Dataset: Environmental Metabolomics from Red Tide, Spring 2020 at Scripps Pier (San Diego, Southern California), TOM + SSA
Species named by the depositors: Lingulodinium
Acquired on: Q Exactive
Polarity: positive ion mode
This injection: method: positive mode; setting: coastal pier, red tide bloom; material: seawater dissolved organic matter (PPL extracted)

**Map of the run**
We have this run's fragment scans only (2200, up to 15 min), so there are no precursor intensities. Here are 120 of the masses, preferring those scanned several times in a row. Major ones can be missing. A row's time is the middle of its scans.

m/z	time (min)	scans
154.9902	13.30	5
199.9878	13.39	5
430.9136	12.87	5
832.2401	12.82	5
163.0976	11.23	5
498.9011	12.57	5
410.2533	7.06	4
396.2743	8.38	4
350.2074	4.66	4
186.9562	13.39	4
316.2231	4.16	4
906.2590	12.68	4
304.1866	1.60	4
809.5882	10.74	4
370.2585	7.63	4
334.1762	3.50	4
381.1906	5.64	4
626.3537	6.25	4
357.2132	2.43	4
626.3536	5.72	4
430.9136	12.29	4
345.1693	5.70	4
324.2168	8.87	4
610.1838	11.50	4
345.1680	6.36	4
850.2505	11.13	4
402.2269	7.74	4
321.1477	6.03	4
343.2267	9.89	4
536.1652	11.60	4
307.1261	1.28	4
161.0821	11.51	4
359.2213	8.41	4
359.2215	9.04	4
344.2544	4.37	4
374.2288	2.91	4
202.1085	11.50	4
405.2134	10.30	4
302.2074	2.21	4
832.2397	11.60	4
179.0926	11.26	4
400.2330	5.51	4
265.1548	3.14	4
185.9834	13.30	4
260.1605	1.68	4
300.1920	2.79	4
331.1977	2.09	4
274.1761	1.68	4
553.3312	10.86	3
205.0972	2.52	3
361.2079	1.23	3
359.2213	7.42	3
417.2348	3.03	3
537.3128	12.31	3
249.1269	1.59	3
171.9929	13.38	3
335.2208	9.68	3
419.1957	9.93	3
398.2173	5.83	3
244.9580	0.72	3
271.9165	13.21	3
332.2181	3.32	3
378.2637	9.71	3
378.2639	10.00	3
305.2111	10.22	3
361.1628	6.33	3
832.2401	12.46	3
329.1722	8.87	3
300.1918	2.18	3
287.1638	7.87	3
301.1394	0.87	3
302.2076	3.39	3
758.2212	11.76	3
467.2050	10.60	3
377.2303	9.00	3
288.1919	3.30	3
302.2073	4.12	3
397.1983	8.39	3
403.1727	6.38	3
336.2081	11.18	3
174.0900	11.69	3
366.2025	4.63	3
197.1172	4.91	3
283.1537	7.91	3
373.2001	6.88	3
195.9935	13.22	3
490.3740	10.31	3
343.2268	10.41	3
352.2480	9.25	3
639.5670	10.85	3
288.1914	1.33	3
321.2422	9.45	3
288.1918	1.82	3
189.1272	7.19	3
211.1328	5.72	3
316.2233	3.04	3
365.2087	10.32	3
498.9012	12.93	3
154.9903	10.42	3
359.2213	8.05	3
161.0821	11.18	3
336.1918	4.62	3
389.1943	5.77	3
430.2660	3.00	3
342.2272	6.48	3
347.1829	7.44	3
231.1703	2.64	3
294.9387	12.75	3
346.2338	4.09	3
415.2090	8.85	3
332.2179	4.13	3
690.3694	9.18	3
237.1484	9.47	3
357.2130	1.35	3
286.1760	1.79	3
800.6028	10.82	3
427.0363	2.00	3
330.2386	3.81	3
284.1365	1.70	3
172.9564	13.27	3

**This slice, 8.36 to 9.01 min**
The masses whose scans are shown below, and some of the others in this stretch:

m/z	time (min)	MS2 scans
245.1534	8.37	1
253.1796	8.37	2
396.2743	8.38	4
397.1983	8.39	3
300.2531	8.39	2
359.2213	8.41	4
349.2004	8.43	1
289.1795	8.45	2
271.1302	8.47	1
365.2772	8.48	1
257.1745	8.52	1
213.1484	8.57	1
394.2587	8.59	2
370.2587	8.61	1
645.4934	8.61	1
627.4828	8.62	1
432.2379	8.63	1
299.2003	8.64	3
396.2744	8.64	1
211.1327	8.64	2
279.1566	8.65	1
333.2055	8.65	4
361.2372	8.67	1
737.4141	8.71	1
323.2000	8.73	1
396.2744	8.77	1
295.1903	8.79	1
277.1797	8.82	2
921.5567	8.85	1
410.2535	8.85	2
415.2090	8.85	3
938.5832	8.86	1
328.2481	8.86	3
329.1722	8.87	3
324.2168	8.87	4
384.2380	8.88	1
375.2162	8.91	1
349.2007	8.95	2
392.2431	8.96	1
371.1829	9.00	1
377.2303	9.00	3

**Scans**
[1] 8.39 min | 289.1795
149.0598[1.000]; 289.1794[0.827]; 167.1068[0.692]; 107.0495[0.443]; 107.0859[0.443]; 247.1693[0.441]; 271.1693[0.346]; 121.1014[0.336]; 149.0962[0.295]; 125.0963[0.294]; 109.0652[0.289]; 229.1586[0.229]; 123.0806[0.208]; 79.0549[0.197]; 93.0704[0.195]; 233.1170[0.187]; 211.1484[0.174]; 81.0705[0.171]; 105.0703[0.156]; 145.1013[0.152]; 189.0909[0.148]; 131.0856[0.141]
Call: The ion is C18H25O3+.
Peak assignments:
  79.0549 = C6H7+
  81.0705 = C6H9+
  93.0704 = C7H9+ loss of C11H16O3
  105.0703 = C8H9+ loss of C10H16O3
  107.0495 = C7H7O+ loss of C11H18O2
  107.0859 = C8H11+ loss of C10H14O3
  109.0652 = C7H9O+ loss of C11H16O2
  121.1014 = C9H13+ loss of C9H12O3
  123.0806 = C8H11O+ loss of C10H14O2
  125.0963 = C8H13O+ loss of C10H12O2
  131.0856 = C10H11+ loss of C8H14O3
  145.1013 = C11H13+ loss of C7H12O3
  149.0598 = C9H9O2+ loss of C9H16O
  149.0962 = C10H13O+ loss of C8H12O2
  167.1068 = C10H15O2+ loss of C8H10O
  189.0909 = C12H13O2+ loss of C6H12O
  211.1484 = C16H19+ loss of C2H6O3
  229.1586 = C16H21O+ loss of C2H4O2
  233.1170 = C14H17O3+ loss of C4H8
  247.1693 = C16H23O2+ loss of C2H2O
  271.1693 = C18H23O2+ loss of H2O
  289.1794 = C18H25O3+ precursor

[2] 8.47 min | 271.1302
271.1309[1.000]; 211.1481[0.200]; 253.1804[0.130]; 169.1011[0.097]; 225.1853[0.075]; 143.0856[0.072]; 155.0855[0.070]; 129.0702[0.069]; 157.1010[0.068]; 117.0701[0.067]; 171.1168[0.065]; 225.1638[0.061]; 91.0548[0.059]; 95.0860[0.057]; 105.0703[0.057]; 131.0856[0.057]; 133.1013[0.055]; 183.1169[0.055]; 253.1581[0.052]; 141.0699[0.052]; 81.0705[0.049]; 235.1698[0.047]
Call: Ion C15H20NaO3+, likely [M+Na]+ of C15H20O3; structure open.
Peak assignments:
  81.0705 = C6H9+ loss of C9H11NaO3
  91.0548 = C7H7+ loss of C8H13NaO3
  95.0860 = C7H11+ loss of C8H9NaO3
  105.0703 = C8H9+ loss of C7H11NaO3
  117.0701 = C9H9+ loss of C6H11NaO3
  129.0702 = C10H9+ loss of C5H11NaO3
  131.0856 = C10H11+ loss of C5H9NaO3
  133.1013 = C10H13+ loss of C5H7NaO3
  141.0699 = C11H9+
  143.0856 = C11H11+ loss of C4H9NaO3
  155.0855 = C12H11+
  157.1010 = C12H13+ loss of C3H7NaO3
  169.1011 = C13H13+
  171.1168 = C13H15+ loss of C2H5NaO3
  183.1169 = C14H15+
  271.1309 = C15H20NaO3+ precursor

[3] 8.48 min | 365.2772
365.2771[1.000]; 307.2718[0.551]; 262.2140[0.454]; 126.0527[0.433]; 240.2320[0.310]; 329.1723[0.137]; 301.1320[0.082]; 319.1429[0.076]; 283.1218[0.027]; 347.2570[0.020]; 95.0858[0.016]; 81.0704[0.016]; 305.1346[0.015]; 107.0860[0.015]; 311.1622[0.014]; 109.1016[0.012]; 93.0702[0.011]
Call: [M+Na]+ of C19H38N2O3: Lauramidopropyl betaine, CCCCCCCCCCCC(=O)NCCC[N+](C)(C)CC(=O)[O-], or an isomer much like it. Likely class: Carboxylic acids and derivatives.
Peak assignments:
  126.0527 = C4H9NNaO2+
  240.2320 = C15H30NO+ loss of C4H8NNaO2
  262.2140 = C15H29NNaO+ loss of C4H9NO2
  307.2718 = C17H36N2NaO+ loss of C2H2O2
  365.2771 = C19H38N2NaO3+ precursor

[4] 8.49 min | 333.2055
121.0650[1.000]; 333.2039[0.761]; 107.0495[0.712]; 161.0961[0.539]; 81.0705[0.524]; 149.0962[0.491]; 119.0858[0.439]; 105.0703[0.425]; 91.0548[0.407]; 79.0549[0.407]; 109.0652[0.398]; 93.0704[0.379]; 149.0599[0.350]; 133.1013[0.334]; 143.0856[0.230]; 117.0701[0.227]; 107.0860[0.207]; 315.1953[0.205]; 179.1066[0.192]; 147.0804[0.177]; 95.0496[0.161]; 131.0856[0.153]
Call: Formula C20H28O4, ion [M+H]+. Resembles 5-[2-(furan-3-yl)ethyl]-8a-(hydroxymethyl)-5,6-dimethyl-3,4,4a,6,7,8-hexahydronaphthalene-1-carboxylic acid (CC1CCC2(CO)C(C(=O)O)=CCCC2C1(C)CCc1ccoc1) but not peak for peak; possibly an isomer. Compound class: Lipids and lipid-like molecules / Prenol lipids.
Peak assignments:
  79.0549 = C6H7+
  81.0705 = C6H9+
  91.0548 = C7H7+
  93.0704 = C7H9+
  95.0496 = C6H7O+
  105.0703 = C8H9+
  107.0495 = C7H7O+
  107.0860 = C8H11+
  117.0701 = C9H9+
  119.0858 = C9H11+
  121.0650 = C8H9O+
  131.0856 = C10H11+
  133.1013 = C10H13+
  143.0856 = C11H11+ loss of C9H18O4
  147.0804 = C10H11O+ loss of C10H18O3
  149.0962 = C10H13O+ loss of C10H16O3
  161.0961 = C11H13O+ loss of C9H16O3
  315.1953 = C20H27O3+ loss of H2O
  333.2039 = C20H29O4+ precursor

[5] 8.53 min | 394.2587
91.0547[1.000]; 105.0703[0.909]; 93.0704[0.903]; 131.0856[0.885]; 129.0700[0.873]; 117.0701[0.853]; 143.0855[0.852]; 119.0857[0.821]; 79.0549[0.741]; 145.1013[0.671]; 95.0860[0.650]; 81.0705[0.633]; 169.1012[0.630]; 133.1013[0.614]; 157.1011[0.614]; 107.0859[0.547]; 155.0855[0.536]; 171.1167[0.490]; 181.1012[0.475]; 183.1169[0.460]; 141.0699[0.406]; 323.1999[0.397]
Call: Ion C22H36NO5+, likely [M+NH4]+ of C22H32O5; structure open.
Peak assignments:
  79.0549 = C6H7+
  81.0705 = C6H9+
  91.0547 = C7H7+
  93.0704 = C7H9+
  95.0860 = C7H11+
  105.0703 = C8H9+
  107.0859 = C8H11+
  117.0701 = C9H9+
  119.0857 = C9H11+
  129.0700 = C10H9+
  131.0856 = C10H11+
  133.1013 = C10H13+
  141.0699 = C11H9+
  143.0855 = C11H11+
  145.1013 = C11H13+
  155.0855 = C12H11+
  157.1011 = C12H13+
  169.1012 = C13H13+
  171.1167 = C13H15+
  181.1012 = C14H13+
  183.1169 = C14H15+

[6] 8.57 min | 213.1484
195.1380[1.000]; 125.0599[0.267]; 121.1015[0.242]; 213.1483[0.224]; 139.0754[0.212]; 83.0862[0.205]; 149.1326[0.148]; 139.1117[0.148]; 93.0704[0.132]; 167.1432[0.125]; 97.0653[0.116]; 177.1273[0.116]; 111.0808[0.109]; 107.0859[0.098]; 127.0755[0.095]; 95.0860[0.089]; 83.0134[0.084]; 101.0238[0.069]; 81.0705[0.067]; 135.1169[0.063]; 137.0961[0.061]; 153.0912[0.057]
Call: Level 3: related to the [M+H-H2O]+ ion of 3-hydroxylauric acid, CCCCCCCCCC(O)CC(=O)O, with +O -H2 (+13.9793 Da). Ion formula C12H21O3+. The scaffold is a hypothesis.
Peak assignments:
  81.0705 = C6H9+ loss of C6H12O3
  83.0862 = C6H11+ loss of C6H10O3
  93.0704 = C7H9+ loss of C5H12O3
  95.0860 = C7H11+ loss of C5H10O3
  97.0653 = C6H9O+ loss of C6H12O2
  107.0859 = C8H11+ loss of C4H10O3
  111.0808 = C7H11O+ loss of C5H10O2
  121.1015 = C9H13+ loss of C3H8O3
  125.0599 = C7H9O2+ loss of C5H12O
  127.0755 = C7H11O2+ loss of C5H10O
  135.1169 = C10H15+ loss of C2H6O3
  137.0961 = C9H13O+ loss of C3H8O2
  139.0754 = C8H11O2+ loss of C4H10O
  139.1117 = C9H15O+ loss of C3H6O2
  153.0912 = C9H13O2+ loss of C3H8O
  177.1273 = C12H17O+ loss of 2 H2O
  195.1380 = C12H19O2+ loss of H2O
  213.1483 = C12H21O3+ precursor

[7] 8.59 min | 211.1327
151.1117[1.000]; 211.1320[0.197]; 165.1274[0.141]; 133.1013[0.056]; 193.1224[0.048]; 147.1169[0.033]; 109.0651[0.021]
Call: Ion C12H19O3+, likely [M+H]+ of C12H18O3; structure open.
Peak assignments:
  133.1013 = C10H13+ loss of C2H6O3
  151.1117 = C10H15O+ loss of C2H4O2
  165.1274 = C11H17O+ loss of CH2O2
  193.1224 = C12H17O2+ loss of H2O
  211.1320 = C12H19O3+ precursor
Chance of each structure for C12H18O3 [M+H]+:
  Jasmonic acid, CCC=CCC1C(=O)CCC1CC(=O)O (0.21)
  CCCc1oc(CCC(=O)O)c(C)c1C (in silico) (0.09)
  other (0.70)

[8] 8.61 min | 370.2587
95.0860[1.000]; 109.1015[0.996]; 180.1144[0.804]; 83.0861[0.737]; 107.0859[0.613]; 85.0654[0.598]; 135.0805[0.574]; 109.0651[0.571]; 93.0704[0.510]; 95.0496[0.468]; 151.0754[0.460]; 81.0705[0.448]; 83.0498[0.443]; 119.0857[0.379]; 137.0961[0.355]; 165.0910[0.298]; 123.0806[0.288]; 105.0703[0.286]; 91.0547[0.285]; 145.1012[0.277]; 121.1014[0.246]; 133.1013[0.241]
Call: Ion C20H36NO5+, likely [M+NH4]+ of C20H32O5; structure open.
Peak assignments:
  81.0705 = C6H9+
  83.0498 = C5H7O+
  83.0861 = C6H11+
  85.0654 = C5H9O+
  91.0547 = C7H7+
  93.0704 = C7H9+
  95.0496 = C6H7O+
  95.0860 = C7H11+
  105.0703 = C8H9+
  107.0859 = C8H11+
  109.0651 = C7H9O+
  109.1015 = C8H13+
  119.0857 = C9H11+
  121.1014 = C9H13+
  123.0806 = C8H11O+
  133.1013 = C10H13+
  135.0805 = C9H11O+
  137.0961 = C9H13O+
  145.1012 = C11H13+
  151.0754 = C9H11O2+
  165.0910 = C10H13O2+
  180.1144 = C11H16O2+•

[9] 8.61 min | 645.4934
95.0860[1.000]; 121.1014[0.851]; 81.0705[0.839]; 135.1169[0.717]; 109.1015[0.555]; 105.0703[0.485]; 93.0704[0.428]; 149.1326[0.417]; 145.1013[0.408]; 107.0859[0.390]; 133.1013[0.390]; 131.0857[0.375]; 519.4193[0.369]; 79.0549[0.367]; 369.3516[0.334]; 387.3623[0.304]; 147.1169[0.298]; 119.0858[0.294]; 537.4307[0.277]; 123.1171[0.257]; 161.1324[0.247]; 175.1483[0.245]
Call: Tentative composition C36H69O9+. Another ion of the same compound would help confirm this.
Peak assignments:
  79.0549 = C6H7+
  81.0705 = C6H9+
  93.0704 = C7H9+
  95.0860 = C7H11+
  105.0703 = C8H9+
  107.0859 = C8H11+
  109.1015 = C8H13+
  119.0858 = C9H11+
  121.1014 = C9H13+
  123.1171 = C9H15+
  131.0857 = C10H11+
  133.1013 = C10H13+
  135.1169 = C10H15+
  145.1013 = C11H13+
  147.1169 = C11H15+
  149.1326 = C11H17+
  161.1324 = C12H17+
  175.1483 = C13H19+

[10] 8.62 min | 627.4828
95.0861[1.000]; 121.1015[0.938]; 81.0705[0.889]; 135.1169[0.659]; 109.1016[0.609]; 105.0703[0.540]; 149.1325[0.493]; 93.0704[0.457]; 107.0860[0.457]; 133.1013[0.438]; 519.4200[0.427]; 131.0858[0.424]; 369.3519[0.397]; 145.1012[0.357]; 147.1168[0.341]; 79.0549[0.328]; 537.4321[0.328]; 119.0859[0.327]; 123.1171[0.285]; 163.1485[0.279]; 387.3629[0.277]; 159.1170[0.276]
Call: Ion C36H67O8+, likely [M+H]+ of C36H66O8; structure open.
Peak assignments:
  79.0549 = C6H7+
  81.0705 = C6H9+
  93.0704 = C7H9+
  95.0861 = C7H11+
  105.0703 = C8H9+
  107.0860 = C8H11+
  109.1016 = C8H13+
  119.0859 = C9H11+
  121.1015 = C9H13+
  123.1171 = C9H15+
  131.0858 = C10H11+
  133.1013 = C10H13+
  135.1169 = C10H15+
  145.1012 = C11H13+
  147.1168 = C11H15+
  149.1325 = C11H17+
  159.1170 = C12H15+
  163.1485 = C12H19+
  387.3629 = C27H47O+
  537.4321 = C36H57O3+

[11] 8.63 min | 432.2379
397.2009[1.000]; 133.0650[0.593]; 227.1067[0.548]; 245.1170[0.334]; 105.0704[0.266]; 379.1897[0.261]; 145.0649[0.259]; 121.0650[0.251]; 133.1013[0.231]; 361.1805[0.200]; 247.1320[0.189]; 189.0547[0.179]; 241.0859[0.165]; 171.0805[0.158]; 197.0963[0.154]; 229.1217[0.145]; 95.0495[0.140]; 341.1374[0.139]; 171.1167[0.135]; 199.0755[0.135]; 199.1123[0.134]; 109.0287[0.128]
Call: Ion C24H34NO6+, likely [M+NH4]+ of C24H30O6; structure open.
Peak assignments:
  95.0495 = C6H7O+
  105.0704 = C8H9+
  109.0287 = C6H5O2+
  121.0650 = C8H9O+
  133.0650 = C9H9O+
  133.1013 = C10H13+
  145.0649 = C10H9O+
  171.0805 = C12H11O+
  171.1167 = C13H15+
  189.0547 = C11H9O3+
  197.0963 = C14H13O+
  199.0755 = C13H11O2+
  199.1123 = C14H15O+
  227.1067 = C15H15O2+
  229.1217 = C15H17O2+
  241.0859 = C15H13O3+ loss of C9H21NO3
  245.1170 = C15H17O3+ loss of C9H17NO3
  361.1805 = C24H25O3+
  397.2009 = C24H29O5+ loss of H2O + NH3

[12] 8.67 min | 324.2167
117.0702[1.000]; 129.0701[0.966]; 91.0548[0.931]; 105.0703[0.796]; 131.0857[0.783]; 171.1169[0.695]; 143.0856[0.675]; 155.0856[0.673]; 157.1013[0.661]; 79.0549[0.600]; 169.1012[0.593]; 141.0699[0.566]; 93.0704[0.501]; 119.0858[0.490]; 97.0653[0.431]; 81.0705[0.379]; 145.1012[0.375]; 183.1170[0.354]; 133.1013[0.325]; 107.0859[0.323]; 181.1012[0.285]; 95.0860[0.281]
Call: Ion C18H30NO4+, likely [M+NH4]+ of C18H26O4; structure open.
Peak assignments:
  79.0549 = C6H7+
  81.0705 = C6H9+
  91.0548 = C7H7+
  93.0704 = C7H9+
  95.0860 = C7H11+
  97.0653 = C6H9O+
  105.0703 = C8H9+
  107.0859 = C8H11+
  117.0702 = C9H9+
  119.0858 = C9H11+
  129.0701 = C10H9+
  131.0857 = C10H11+ loss of C8H19NO4
  133.1013 = C10H13+ loss of C8H17NO4
  141.0699 = C11H9+
  143.0856 = C11H11+
  145.1012 = C11H13+ loss of C7H17NO4
  155.0856 = C12H11+
  157.1013 = C12H13+
  169.1012 = C13H13+
  171.1169 = C13H15+

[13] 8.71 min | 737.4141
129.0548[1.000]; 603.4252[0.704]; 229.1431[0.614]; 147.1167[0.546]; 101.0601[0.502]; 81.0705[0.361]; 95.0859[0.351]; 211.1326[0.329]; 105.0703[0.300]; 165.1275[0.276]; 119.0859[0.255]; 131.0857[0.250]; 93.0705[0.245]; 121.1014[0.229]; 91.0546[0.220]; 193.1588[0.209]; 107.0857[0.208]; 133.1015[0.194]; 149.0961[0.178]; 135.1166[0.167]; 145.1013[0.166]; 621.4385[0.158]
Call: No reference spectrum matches. No confident formula. By mass alone: 165.1275 C11H17O+, 149.0961 C10H13O+, 147.1167 C11H15+, 145.1013 C11H13+, 135.1166 C10H15+, 133.1015 C10H13+, 131.0857 C10H11+, 129.0548 C6H9O3+, 121.1014 C9H13+, 119.0859 C9H11+, 107.0857 C8H11+, 105.0703 C8H9+, 101.0601 C5H9O2+, 95.0859 C7H11+, 91.0546 C7H7+.

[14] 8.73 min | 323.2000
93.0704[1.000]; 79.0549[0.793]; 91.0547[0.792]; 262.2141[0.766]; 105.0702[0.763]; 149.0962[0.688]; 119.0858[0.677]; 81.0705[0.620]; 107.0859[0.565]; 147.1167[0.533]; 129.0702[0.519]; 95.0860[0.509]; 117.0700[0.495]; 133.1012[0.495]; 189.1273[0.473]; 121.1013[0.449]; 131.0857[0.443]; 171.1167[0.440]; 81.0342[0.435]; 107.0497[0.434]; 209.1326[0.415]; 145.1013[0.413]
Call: The ion is C22H27O2+.
Peak assignments:
  79.0549 = C6H7+
  81.0342 = C5H5O+
  81.0705 = C6H9+
  91.0547 = C7H7+
  93.0704 = C7H9+
  95.0860 = C7H11+
  105.0702 = C8H9+
  107.0497 = C7H7O+
  107.0859 = C8H11+
  117.0700 = C9H9+
  119.0858 = C9H11+
  121.1013 = C9H13+
  129.0702 = C10H9+ loss of C12H18O2
  131.0857 = C10H11+ loss of C12H16O2
  133.1012 = C10H13+ loss of C12H14O2
  145.1013 = C11H13+ loss of C11H14O2
  147.1167 = C11H15+ loss of C11H12O2
  149.0962 = C10H13O+ loss of C12H14O
  171.1167 = C13H15+ loss of C9H12O2
  189.1273 = C13H17O+ loss of C9H10O
  209.1326 = C16H17+ loss of C6H10O2

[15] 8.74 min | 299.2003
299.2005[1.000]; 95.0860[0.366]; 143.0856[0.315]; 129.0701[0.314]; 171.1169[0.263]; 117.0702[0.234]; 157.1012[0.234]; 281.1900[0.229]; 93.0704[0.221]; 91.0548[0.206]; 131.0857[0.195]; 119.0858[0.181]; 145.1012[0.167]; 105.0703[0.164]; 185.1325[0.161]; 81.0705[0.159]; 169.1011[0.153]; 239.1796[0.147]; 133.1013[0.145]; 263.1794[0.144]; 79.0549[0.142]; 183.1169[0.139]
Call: The ion is C20H27O2+.
Peak assignments:
  79.0549 = C6H7+
  81.0705 = C6H9+
  91.0548 = C7H7+
  93.0704 = C7H9+
  95.0860 = C7H11+
  105.0703 = C8H9+ loss of C12H18O2
  117.0702 = C9H9+ loss of C11H18O2
  119.0858 = C9H11+ loss of C11H16O2
  129.0701 = C10H9+ loss of C10H18O2
  131.0857 = C10H11+ loss of C10H16O2
  133.1013 = C10H13+ loss of C10H14O2
  143.0856 = C11H11+ loss of C9H16O2
  145.1012 = C11H13+ loss of C9H14O2
  157.1012 = C12H13+ loss of C8H14O2
  169.1011 = C13H13+ loss of C7H14O2
  171.1169 = C13H15+ loss of C7H12O2
  183.1169 = C14H15+ loss of C6H12O2
  185.1325 = C14H17+ loss of C6H10O2
  239.1796 = C18H23+ loss of C2H4O2
  263.1794 = C20H23+ loss of 2 H2O
  281.1900 = C20H25O+ loss of H2O
  299.2005 = C20H27O2+ precursor

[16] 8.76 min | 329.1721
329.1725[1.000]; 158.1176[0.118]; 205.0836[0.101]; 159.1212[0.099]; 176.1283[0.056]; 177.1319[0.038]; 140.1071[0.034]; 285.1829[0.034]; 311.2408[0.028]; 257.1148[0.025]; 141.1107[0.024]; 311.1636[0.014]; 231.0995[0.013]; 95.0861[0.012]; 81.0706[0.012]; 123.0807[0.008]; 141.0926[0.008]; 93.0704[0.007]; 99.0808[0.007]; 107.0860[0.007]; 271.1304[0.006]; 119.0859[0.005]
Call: Elutes with scan 12, and the two masses fit one molecule, C18H26O4, as [M+NH4]+ there and [M+Na]+ here. Without that clue: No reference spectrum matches. No confident formula. Mass differences fit CO2 to 285.1829. By mass alone: 158.1176 C8H16NO2+, 140.1071 C8H14NO+, 123.0807 C8H11O+, 107.0860 C8H11+, 99.0808 C6H11O+, 95.0861 C7H11+, 93.0704 C7H9+.

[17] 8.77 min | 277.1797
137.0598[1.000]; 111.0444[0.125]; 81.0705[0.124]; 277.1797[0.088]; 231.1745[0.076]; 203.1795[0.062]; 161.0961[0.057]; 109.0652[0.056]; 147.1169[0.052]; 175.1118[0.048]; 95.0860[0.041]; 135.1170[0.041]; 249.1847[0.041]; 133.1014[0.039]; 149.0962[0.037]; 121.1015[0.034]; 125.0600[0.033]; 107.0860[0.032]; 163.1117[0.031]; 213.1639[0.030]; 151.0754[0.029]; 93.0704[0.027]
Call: The ion is C17H25O3+.
Peak assignments:
  81.0705 = C6H9+ loss of C11H16O3
  95.0860 = C7H11+ loss of C10H14O3
  109.0652 = C7H9O+ loss of C10H16O2
  111.0444 = C6H7O2+ loss of C11H18O
  135.1170 = C10H15+ loss of C7H10O3
  137.0598 = C8H9O2+ loss of C9H16O
  147.1169 = C11H15+ loss of C6H10O3
  161.0961 = C11H13O+ loss of C6H12O2
  175.1118 = C12H15O+ loss of C5H10O2
  203.1795 = C15H23+ loss of C2H2O3
  231.1745 = C16H23O+ loss of CH2O2
  249.1847 = C16H25O2+ loss of CO
  277.1797 = C17H25O3+ precursor

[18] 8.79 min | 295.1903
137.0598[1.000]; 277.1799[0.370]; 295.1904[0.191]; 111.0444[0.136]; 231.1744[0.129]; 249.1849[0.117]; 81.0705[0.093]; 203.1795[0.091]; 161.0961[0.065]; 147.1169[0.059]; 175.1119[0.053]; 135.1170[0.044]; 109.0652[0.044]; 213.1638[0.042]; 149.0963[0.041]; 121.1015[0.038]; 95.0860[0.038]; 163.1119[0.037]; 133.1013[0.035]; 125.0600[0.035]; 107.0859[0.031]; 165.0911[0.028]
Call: Ion C17H27O4+, likely [M+H]+ of C17H26O4; structure open.
Peak assignments:
  81.0705 = C6H9+
  109.0652 = C7H9O+ loss of C10H18O3
  111.0444 = C6H7O2+ loss of C11H20O2
  135.1170 = C10H15+ loss of C7H12O4
  137.0598 = C8H9O2+ loss of C9H18O2
  147.1169 = C11H15+ loss of C6H12O4
  149.0963 = C10H13O+ loss of C7H14O3
  161.0961 = C11H13O+ loss of C6H14O3
  175.1119 = C12H15O+ loss of C5H12O3
  203.1795 = C15H23+ loss of C2H4O4
  213.1638 = C16H21+
  231.1744 = C16H23O+ loss of CH2O2 + H2O
  249.1849 = C16H25O2+ loss of CH2O2
  277.1799 = C17H25O3+ loss of H2O
  295.1904 = C17H27O4+ precursor

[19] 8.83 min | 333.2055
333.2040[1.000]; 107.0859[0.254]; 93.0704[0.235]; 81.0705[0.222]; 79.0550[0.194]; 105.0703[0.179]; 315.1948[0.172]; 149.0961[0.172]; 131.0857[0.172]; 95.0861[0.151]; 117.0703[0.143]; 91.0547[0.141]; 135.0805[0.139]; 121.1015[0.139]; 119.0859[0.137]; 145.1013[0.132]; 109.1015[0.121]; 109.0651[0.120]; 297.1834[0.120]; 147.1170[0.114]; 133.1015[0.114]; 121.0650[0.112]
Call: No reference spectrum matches. No confident formula. Mass differences fit H2O to 315.1948. By mass alone: 149.0961 C10H13O+, 147.1170 C11H15+, 145.1013 C11H13+, 135.0805 C9H11O+, 133.1015 C10H13+, 131.0857 C10H11+, 121.1015 C9H13+, 121.0650 C8H9O+, 119.0859 C9H11+, 117.0703 C9H9+, 109.1015 C8H13+, 109.0651 C7H9O+, 107.0859 C8H11+, 105.0703 C8H9+, 95.0861 C7H11+, 93.0704 C7H9+, 91.0547 C7H7+.

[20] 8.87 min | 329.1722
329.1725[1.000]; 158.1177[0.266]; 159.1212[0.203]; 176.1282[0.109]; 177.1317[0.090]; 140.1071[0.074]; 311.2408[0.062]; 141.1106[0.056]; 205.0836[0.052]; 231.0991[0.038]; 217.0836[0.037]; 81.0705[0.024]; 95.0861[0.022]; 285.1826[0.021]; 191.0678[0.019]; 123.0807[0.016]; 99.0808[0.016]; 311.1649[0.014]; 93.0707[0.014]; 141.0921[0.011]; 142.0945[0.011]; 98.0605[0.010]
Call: Appears at about the same time as scan 12, and together they fit one molecule, C18H26O4, as [M+NH4]+ there and [M+Na]+ here. Going by this scan only: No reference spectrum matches. No confident formula. By mass alone: 158.1177 C8H16NO2+, 140.1071 C8H14NO+, 123.0807 C8H11O+, 99.0808 C6H11O+, 95.0861 C7H11+.

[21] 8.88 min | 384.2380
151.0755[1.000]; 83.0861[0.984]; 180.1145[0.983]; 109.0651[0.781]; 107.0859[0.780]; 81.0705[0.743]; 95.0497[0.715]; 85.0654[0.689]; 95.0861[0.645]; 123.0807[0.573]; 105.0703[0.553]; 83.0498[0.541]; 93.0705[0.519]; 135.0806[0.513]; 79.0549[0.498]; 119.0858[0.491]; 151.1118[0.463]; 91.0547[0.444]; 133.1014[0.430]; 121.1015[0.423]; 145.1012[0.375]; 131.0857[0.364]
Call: Ion C20H34NO6+, likely [M+NH4]+ of C20H30O6; structure open.
Peak assignments:
  79.0549 = C6H7+
  81.0705 = C6H9+
  83.0498 = C5H7O+
  83.0861 = C6H11+
  85.0654 = C5H9O+
  91.0547 = C7H7+
  93.0705 = C7H9+
  95.0497 = C6H7O+
  95.0861 = C7H11+
  105.0703 = C8H9+
  107.0859 = C8H11+
  109.0651 = C7H9O+
  119.0858 = C9H11+
  121.1015 = C9H13+
  123.0807 = C8H11O+
  131.0857 = C10H11+
  133.1014 = C10H13+
  135.0806 = C9H11O+
  145.1012 = C11H13+
  151.0755 = C9H11O2+
  151.1118 = C10H15O+
  180.1145 = C11H16O2+•

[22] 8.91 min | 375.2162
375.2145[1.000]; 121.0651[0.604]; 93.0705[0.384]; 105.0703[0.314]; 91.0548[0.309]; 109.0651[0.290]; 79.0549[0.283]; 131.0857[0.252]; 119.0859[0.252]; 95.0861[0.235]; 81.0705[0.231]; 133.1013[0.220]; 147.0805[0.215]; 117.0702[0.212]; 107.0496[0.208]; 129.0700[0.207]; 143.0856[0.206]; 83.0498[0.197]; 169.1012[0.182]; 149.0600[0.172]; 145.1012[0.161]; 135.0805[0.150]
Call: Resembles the [M+H]+ spectrum of Canrenoic acid (CC12CCC(=O)C=C1C=CC1C2CCC2(C)C1CCC2(O)CCC(=O)O, m/z 359.2217); the precursor differs by +O. Formula C22H30O5, [M+H]+. Most simply an extra oxygen (hydroxylated or oxidized form), position undetermined. The link is tentative.
Peak assignments:
  79.0549 = C6H7+
  81.0705 = C6H9+
  83.0498 = C5H7O+
  91.0548 = C7H7+
  93.0705 = C7H9+
  95.0861 = C7H11+
  105.0703 = C8H9+
  107.0496 = C7H7O+
  109.0651 = C7H9O+
  117.0702 = C9H9+
  119.0859 = C9H11+
  121.0651 = C8H9O+
  129.0700 = C10H9+
  131.0857 = C10H11+
  133.1013 = C10H13+
  135.0805 = C9H11O+
  143.0856 = C11H11+
  145.1012 = C11H13+
  147.0805 = C10H11O+
  149.0600 = C9H9O2+
  169.1012 = C13H13+
  375.2145 = C22H31O5+ precursor

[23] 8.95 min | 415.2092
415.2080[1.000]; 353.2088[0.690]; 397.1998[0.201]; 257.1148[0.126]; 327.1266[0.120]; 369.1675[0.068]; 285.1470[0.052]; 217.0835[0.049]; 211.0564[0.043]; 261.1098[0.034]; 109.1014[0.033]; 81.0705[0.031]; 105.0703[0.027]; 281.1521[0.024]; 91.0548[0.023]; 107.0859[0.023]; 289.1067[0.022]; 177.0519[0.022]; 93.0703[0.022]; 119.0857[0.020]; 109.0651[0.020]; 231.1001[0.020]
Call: Ion C22H32NaO6+, likely [M+Na]+ of C22H32O6; structure open.
Peak assignments:
  81.0705 = C6H9+
  109.1014 = C8H13+
  217.0835 = C11H14NaO3+ loss of C11H18O3
  257.1148 = C14H18NaO3+ loss of C8H14O3
  261.1098 = C13H18NaO4+ loss of C9H14O2
  285.1470 = C16H22NaO3+ loss of C6H10O3
  353.2088 = C21H30NaO3+ loss of CH2O3
  369.1675 = C20H26NaO5+ loss of C2H6O
  397.1998 = C22H30NaO5+ loss of H2O
  415.2080 = C22H32NaO6+ precursor

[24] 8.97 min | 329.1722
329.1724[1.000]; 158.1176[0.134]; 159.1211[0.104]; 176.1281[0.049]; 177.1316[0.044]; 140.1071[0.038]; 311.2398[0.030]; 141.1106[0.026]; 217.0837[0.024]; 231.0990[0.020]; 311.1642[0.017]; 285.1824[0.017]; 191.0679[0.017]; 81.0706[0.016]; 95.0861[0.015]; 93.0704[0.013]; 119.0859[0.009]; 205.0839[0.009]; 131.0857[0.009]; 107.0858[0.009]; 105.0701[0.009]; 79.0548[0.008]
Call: This mass peaks at the same time as that of scan 12, and the two masses fit one molecule, C18H26O4, as [M+NH4]+ there and [M+Na]+ here. Going by this scan only: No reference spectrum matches. No confident formula. Mass differences fit CO2 to 285.1824. By mass alone: 158.1176 C8H16NO2+, 140.1071 C8H14NO+, 131.0857 C10H11+, 119.0859 C9H11+, 107.0858 C8H11+, 105.0701 C8H9+, 95.0861 C7H11+, 93.0704 C7H9+, 79.0548 C6H7+.

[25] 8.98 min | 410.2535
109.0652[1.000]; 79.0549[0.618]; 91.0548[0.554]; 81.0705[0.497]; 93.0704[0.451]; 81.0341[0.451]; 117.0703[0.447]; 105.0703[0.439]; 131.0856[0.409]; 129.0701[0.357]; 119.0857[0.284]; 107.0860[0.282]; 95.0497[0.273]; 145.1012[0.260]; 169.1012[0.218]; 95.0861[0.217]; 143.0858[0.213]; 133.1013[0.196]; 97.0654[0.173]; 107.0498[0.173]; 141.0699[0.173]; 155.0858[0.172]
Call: Comes out with scan 23, and together they fit one molecule, C22H32O6, as [M+Na]+ there and [M+NH4]+ here. So this ion is probably C22H36NO6+.
Peak assignments:
  79.0549 = C6H7+
  81.0341 = C5H5O+
  81.0705 = C6H9+
  91.0548 = C7H7+
  93.0704 = C7H9+
  95.0497 = C6H7O+
  95.0861 = C7H11+
  97.0654 = C6H9O+
  105.0703 = C8H9+
  107.0498 = C7H7O+
  107.0860 = C8H11+
  109.0652 = C7H9O+
  117.0703 = C9H9+
  119.0857 = C9H11+
  129.0701 = C10H9+
  131.0856 = C10H11+
  133.1013 = C10H13+
  141.0699 = C11H9+
  143.0858 = C11H11+
  145.1012 = C11H13+
  155.0858 = C12H11+
  169.1012 = C13H13+

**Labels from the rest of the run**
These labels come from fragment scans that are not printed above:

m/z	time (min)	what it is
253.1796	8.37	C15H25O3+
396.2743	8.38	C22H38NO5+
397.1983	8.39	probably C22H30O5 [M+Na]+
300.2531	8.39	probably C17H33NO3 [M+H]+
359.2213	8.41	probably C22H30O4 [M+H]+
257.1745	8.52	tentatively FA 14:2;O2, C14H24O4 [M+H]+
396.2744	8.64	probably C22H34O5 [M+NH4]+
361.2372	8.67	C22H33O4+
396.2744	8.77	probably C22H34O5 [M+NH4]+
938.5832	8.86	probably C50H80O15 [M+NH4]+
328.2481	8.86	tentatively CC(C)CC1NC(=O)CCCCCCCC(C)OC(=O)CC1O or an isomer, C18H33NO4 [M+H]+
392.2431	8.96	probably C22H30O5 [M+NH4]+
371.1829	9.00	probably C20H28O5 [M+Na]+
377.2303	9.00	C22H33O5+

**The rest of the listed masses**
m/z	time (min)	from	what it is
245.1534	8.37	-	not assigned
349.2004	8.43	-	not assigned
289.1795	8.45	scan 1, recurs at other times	C18H25O3+ (perhaps background, or a peak's tail)
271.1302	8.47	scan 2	probably C15H20O3 [M+Na]+
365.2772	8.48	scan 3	Lauramidopropyl betaine or an isomer, C19H38N2O3 [M+Na]+, usually a lab contaminant
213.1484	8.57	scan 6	C12H21O3+
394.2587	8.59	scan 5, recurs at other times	probably C22H32O5 [M+NH4]+ (perhaps background, or a peak's tail)
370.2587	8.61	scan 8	probably C20H32O5 [M+NH4]+
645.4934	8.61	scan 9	tentatively C36H69O9+
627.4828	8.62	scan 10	probably C36H66O8 [M+H]+
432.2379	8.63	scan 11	probably C24H30O6 [M+NH4]+
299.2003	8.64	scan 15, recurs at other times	C20H27O2+ (perhaps background, or a peak's tail)
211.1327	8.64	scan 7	probably C12H18O3 [M+H]+
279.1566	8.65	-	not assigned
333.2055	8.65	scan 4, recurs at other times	tentatively 5-[2-(furan-3-yl)ethyl]-8a-(hydroxymethyl)-5,6-dimethyl-3,4,4a,6,7,8-hexahydronaphthalene-1-carboxylic acid or an isomer, C20H28O4 [M+H]+ (perhaps background, or a peak's tail)
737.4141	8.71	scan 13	not assigned
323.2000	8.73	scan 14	C22H27O2+
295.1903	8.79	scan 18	probably C17H26O4 [M+H]+
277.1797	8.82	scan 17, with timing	probably [M+H-H2O]+ of the molecule that gives 295.1903 (C17H26O4)
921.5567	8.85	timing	probably [M+H]+ of the molecule that gives 938.5832 (C50H80O15)
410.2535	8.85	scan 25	probably C22H32O6 [M+NH4]+
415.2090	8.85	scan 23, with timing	probably [M+Na]+ of the molecule that gives 410.2535 (C22H32O6)
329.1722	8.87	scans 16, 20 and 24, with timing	probably [M+Na]+ of the molecule that gives 324.2168 (C18H26O4)
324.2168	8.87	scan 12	probably C18H26O4 [M+NH4]+
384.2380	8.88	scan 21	probably C20H30O6 [M+NH4]+
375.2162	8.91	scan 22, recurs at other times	probably C22H30O5 [M+H]+ (perhaps background, or a peak's tail)
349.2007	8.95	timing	probably [M+H-H2O]+ of the molecule that gives 384.2380 (C20H30O6)

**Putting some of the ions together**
- At 8.79 min, 2 masses probably come from one molecule, C17H26O4: 295.1903 [M+H]+ and 277.1797 [M+H-H2O]+.
- At 8.85 min, 2 masses probably come from one molecule, C22H32O6: 410.2535 [M+NH4]+ and 415.2090 [M+Na]+.
- At 8.86 min, 2 masses probably come from one molecule, C50H80O15: 938.5832 [M+NH4]+ and 921.5567 [M+H]+.
- At 8.87 min, 2 masses probably come from one molecule, C18H26O4: 324.2168 [M+NH4]+ and 329.1722 [M+Na]+.
- At 8.88 min, 2 masses probably come from one molecule, C20H30O6: 384.2380 [M+NH4]+ and 349.2007 [M+H-H2O]+.